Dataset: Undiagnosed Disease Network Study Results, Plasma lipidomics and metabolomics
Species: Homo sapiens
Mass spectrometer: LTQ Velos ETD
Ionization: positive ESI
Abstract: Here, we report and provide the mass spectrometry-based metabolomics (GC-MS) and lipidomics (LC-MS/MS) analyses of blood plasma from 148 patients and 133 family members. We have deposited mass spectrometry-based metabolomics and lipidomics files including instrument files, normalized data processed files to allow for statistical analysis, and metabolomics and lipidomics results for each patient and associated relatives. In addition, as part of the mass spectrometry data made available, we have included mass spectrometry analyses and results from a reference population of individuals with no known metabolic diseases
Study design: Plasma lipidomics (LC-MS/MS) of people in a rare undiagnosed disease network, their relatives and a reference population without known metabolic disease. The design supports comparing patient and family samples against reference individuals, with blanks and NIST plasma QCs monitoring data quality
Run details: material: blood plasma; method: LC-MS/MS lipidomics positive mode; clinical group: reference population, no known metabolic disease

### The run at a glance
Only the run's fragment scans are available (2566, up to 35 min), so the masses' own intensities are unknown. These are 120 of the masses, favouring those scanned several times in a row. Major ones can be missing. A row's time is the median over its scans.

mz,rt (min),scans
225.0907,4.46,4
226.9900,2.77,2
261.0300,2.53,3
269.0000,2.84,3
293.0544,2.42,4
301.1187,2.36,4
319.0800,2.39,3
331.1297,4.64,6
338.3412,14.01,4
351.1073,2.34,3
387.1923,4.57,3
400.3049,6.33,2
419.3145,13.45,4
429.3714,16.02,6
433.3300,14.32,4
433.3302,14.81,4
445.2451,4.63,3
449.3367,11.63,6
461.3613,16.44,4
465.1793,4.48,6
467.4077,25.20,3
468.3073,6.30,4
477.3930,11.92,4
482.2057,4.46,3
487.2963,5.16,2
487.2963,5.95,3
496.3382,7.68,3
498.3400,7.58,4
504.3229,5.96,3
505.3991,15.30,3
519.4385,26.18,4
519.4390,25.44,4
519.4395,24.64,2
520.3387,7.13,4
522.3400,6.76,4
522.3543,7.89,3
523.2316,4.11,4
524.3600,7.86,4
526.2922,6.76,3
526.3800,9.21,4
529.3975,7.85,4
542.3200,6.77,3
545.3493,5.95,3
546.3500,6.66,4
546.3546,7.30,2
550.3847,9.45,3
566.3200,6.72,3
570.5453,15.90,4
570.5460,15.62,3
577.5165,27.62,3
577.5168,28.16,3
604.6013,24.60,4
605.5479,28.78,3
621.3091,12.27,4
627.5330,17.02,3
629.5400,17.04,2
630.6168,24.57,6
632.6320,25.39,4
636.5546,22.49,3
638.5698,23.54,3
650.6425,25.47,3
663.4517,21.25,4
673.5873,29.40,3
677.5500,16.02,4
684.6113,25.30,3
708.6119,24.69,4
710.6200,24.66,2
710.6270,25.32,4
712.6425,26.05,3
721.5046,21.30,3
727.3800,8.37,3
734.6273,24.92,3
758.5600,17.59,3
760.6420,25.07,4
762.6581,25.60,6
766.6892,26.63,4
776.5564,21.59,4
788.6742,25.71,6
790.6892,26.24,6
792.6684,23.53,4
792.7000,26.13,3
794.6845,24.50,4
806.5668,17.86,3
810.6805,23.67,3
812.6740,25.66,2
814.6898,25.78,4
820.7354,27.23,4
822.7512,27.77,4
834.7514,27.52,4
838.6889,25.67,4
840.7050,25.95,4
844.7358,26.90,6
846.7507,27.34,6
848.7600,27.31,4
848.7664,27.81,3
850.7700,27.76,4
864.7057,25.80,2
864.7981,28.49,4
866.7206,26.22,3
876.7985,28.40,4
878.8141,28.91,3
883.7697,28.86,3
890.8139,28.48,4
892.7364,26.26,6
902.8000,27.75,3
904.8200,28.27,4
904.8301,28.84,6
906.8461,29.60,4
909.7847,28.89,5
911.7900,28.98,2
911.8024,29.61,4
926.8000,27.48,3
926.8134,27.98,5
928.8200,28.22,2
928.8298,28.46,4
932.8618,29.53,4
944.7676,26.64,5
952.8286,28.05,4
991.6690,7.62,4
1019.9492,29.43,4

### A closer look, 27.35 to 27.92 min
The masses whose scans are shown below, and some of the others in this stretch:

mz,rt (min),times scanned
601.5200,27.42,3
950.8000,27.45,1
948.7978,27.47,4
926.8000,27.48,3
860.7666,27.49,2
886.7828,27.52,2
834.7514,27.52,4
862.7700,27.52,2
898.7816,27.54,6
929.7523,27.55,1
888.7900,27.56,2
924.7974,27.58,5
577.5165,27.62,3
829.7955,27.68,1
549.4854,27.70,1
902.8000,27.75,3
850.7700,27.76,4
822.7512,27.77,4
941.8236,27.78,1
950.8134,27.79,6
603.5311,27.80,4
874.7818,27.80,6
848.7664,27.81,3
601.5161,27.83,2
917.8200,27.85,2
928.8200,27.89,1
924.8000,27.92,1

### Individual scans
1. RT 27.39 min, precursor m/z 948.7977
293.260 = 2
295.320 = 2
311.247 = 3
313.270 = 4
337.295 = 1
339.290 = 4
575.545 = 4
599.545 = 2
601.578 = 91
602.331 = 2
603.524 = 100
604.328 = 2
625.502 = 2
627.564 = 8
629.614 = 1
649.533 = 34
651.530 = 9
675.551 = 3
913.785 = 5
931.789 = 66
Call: Ion formula C61H106NO6+; adduct and structure open.

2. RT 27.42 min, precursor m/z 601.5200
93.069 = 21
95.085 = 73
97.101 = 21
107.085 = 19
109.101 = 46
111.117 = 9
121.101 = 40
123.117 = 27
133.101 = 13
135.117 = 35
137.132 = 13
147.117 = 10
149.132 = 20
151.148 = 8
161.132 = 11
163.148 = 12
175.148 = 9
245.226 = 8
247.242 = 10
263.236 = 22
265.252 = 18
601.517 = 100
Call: Ion C39H69O4+, likely [M+H-H2O]+ of C39H70O5; structure open.
Annotated peaks: 601.517 C39H69O4+ (precursor); 265.252 C18H33O+; 263.236 C18H31O+; 247.242 C18H31+; 245.226 C18H29+; 175.148 C13H19+; 163.148 C12H19+; 161.132 C12H17+; 151.148 C11H19+; 149.132 C11H17+; 147.117 C11H15+; 137.132 C10H17+; 135.117 C10H15+; 133.101 C10H13+; 123.117 C9H15+; 121.101 C9H13+; 111.117 C8H15+; 109.101 C8H13+; 107.085 C8H11+; 97.101 C7H13+; 95.085 C7H11+; 93.069 C7H9+

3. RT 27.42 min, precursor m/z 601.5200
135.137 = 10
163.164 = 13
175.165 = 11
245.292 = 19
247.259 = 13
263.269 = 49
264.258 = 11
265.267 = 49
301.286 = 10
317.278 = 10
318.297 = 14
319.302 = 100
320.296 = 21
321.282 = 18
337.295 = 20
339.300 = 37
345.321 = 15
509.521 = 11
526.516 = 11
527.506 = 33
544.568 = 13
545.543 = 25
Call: Best ion formula, uncertain: C39H69O4+. A better scan would help confirm this.

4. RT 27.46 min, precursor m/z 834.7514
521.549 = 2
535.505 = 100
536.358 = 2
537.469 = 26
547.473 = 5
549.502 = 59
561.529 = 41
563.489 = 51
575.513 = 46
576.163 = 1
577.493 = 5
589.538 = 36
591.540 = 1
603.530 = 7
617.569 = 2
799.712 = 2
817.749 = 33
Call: Ion formula C52H100NO6+; adduct and structure open. A better scan would help confirm this.

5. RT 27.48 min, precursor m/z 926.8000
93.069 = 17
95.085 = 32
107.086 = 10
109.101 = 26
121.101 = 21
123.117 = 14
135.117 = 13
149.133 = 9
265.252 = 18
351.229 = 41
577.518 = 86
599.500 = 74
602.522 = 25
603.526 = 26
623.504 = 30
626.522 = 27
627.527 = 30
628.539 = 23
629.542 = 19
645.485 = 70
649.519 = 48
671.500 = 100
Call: Low-mass fragments fit 149.133 C11H17+, 135.117 C10H15+, 123.117 C9H15+, 121.101 C9H13+, 109.101 C8H13+, 107.086 C8H11+, 95.085 C7H11+, 93.069 C7H9+.

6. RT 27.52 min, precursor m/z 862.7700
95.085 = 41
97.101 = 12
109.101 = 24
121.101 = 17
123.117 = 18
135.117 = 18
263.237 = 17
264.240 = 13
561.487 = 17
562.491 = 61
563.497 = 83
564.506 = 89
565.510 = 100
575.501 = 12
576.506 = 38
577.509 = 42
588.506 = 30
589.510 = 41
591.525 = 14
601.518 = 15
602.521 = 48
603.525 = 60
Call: Low-mass fragments fit 135.117 C10H15+, 123.117 C9H15+, 121.101 C9H13+, 109.101 C8H13+, 97.101 C7H13+, 95.085 C7H11+.

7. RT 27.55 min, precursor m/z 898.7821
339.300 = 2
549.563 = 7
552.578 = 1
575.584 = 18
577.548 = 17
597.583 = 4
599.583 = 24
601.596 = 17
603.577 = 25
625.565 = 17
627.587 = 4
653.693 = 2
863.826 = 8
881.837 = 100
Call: Best ion formula, uncertain: C57H104NO6+. A better scan would help confirm this.

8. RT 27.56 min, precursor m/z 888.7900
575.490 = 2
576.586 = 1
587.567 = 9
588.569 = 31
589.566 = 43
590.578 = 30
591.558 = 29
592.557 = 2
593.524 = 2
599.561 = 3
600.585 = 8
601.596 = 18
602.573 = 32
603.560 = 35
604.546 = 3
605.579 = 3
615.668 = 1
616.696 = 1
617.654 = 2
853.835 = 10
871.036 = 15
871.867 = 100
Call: Ion formula C56H104NO6+; adduct and structure open. What was isolated is the M+2 isotope of that ion.

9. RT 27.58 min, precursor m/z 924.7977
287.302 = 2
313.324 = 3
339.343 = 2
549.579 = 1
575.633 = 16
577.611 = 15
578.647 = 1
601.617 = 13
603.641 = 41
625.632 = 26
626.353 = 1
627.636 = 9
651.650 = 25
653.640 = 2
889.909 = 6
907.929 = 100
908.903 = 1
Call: Best ion formula, uncertain: C59H106NO6+.

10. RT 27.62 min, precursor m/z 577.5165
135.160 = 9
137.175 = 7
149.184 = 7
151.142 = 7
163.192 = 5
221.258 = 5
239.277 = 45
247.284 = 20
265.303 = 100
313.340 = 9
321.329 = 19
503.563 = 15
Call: Ion formula C37H69O4+; adduct and structure open. A better scan would help confirm this.

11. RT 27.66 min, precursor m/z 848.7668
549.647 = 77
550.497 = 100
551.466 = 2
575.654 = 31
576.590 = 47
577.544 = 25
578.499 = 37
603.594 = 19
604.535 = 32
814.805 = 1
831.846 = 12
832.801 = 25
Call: Best ion formula, uncertain: C53H102NO6+.

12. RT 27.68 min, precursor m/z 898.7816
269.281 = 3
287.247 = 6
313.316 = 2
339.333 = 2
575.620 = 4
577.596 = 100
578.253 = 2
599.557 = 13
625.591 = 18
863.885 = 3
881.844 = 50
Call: Best ion formula, uncertain: C57H104NO6+.

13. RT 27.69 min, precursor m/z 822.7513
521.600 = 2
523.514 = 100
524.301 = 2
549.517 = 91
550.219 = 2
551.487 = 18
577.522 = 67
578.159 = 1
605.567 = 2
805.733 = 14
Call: Best ion formula, uncertain: C51H100NO6+. A better scan would help confirm this.

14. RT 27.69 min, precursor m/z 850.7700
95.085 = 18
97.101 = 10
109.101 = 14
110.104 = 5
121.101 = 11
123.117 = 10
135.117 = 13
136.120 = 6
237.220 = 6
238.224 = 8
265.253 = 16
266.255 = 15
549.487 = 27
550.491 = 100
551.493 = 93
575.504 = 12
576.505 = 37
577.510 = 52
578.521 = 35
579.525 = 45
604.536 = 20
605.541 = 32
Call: Best ion formula, uncertain: C53H102NO6+. What was isolated is the M+2 isotope of that ion.

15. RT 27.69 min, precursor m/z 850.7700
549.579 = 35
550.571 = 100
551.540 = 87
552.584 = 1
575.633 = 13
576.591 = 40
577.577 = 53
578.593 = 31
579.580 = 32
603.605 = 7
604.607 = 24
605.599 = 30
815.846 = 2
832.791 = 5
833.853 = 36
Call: Best ion formula, uncertain: C53H102NO6+. What was isolated is the M+2 isotope of that ion.

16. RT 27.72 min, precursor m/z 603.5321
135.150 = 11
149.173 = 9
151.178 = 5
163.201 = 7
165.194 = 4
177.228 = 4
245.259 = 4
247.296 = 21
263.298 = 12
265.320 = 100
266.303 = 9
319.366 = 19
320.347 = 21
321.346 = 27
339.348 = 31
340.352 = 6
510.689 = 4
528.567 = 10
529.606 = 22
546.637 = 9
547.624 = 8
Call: Ion formula C39H71O4+; adduct and structure open. A better scan would help confirm this.

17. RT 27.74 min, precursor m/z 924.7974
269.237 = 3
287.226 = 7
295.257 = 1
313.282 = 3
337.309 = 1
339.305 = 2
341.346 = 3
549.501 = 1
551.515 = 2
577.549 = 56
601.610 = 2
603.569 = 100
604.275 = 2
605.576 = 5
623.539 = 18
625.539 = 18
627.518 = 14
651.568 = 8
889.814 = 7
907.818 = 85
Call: Best ion formula, uncertain: C59H106NO6+.

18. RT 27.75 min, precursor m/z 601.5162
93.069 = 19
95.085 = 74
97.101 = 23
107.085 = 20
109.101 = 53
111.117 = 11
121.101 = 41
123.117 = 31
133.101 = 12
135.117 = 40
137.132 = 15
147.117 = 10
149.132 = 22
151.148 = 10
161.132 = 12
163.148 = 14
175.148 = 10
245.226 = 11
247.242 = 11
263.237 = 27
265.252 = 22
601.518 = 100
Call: Ion C39H69O4+, likely [M+H-H2O]+ of C39H70O5; structure open.
Annotated peaks: 601.518 C39H69O4+ (precursor); 265.252 C18H33O+; 263.237 C18H31O+; 247.242 C18H31+; 245.226 C18H29+; 175.148 C13H19+; 163.148 C12H19+; 161.132 C12H17+; 151.148 C11H19+; 149.132 C11H17+; 147.117 C11H15+; 137.132 C10H17+; 135.117 C10H15+; 133.101 C10H13+; 123.117 C9H15+; 121.101 C9H13+; 111.117 C8H15+; 109.101 C8H13+; 107.085 C8H11+; 97.101 C7H13+; 95.085 C7H11+; 93.069 C7H9+

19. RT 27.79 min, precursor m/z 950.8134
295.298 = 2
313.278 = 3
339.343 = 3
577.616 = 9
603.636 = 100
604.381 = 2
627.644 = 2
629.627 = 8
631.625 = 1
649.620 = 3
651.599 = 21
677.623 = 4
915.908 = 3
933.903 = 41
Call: Best ion formula, uncertain: C61H108NO6+.

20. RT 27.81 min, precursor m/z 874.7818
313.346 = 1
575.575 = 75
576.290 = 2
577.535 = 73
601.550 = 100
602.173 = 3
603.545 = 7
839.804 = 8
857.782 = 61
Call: Best ion formula, uncertain: C55H104NO6+.

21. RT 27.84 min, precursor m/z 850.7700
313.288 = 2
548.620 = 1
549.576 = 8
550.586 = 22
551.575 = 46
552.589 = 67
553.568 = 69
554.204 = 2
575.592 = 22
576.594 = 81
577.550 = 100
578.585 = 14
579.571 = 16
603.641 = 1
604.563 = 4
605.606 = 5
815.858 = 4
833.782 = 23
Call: Best ion formula, uncertain: C53H102NO6+. What was isolated is the M+2 isotope of that ion.

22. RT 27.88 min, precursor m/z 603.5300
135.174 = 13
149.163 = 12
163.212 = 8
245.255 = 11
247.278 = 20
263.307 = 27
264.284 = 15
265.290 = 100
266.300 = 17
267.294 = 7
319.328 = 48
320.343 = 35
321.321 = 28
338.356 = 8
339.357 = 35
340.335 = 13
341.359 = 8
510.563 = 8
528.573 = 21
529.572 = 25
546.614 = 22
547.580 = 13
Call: Best ion formula, uncertain: C39H71O4+. A better scan would help confirm this.

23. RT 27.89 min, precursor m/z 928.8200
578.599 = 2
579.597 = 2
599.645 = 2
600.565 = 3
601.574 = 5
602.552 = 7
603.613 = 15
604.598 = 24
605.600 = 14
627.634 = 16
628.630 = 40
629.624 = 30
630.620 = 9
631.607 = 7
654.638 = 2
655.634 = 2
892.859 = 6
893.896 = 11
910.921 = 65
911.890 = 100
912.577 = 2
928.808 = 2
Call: Ion formula C59H108NO6+; adduct and structure open. What was isolated is the M+2 isotope of that ion.

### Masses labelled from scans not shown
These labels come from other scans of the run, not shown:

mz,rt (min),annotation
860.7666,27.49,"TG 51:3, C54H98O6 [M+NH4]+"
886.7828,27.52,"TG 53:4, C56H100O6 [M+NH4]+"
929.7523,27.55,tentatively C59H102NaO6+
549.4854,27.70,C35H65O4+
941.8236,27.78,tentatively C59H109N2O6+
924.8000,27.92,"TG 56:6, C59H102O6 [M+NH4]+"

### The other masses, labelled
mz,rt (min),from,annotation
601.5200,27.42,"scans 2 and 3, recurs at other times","probably C39H70O5 [M+H-H2O]+ (perhaps background, or a peak's tail)"
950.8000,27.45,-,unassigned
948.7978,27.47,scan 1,probably C61H106NO6+
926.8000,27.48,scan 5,unassigned
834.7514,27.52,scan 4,probably C52H100NO6+
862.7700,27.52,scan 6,unassigned
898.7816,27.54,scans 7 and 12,tentatively C57H104NO6+
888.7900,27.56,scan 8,perhaps an isotope peak of C56H104NO6+
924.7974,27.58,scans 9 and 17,tentatively C59H106NO6+
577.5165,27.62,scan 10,probably C37H69O4+
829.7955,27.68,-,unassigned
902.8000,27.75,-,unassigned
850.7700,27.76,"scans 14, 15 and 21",perhaps an isotope peak of C53H102NO6+
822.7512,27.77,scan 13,tentatively C51H100NO6+
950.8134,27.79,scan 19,tentatively C61H108NO6+
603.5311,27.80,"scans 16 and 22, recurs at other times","probably C39H71O4+ (perhaps background, or a peak's tail)"
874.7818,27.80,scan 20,tentatively C55H104NO6+
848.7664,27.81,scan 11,tentatively C53H102NO6+
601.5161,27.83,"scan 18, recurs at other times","probably C39H70O5 [M+H-H2O]+ (perhaps background, or a peak's tail)"
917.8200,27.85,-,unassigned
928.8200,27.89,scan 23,perhaps an isotope peak of C59H108NO6+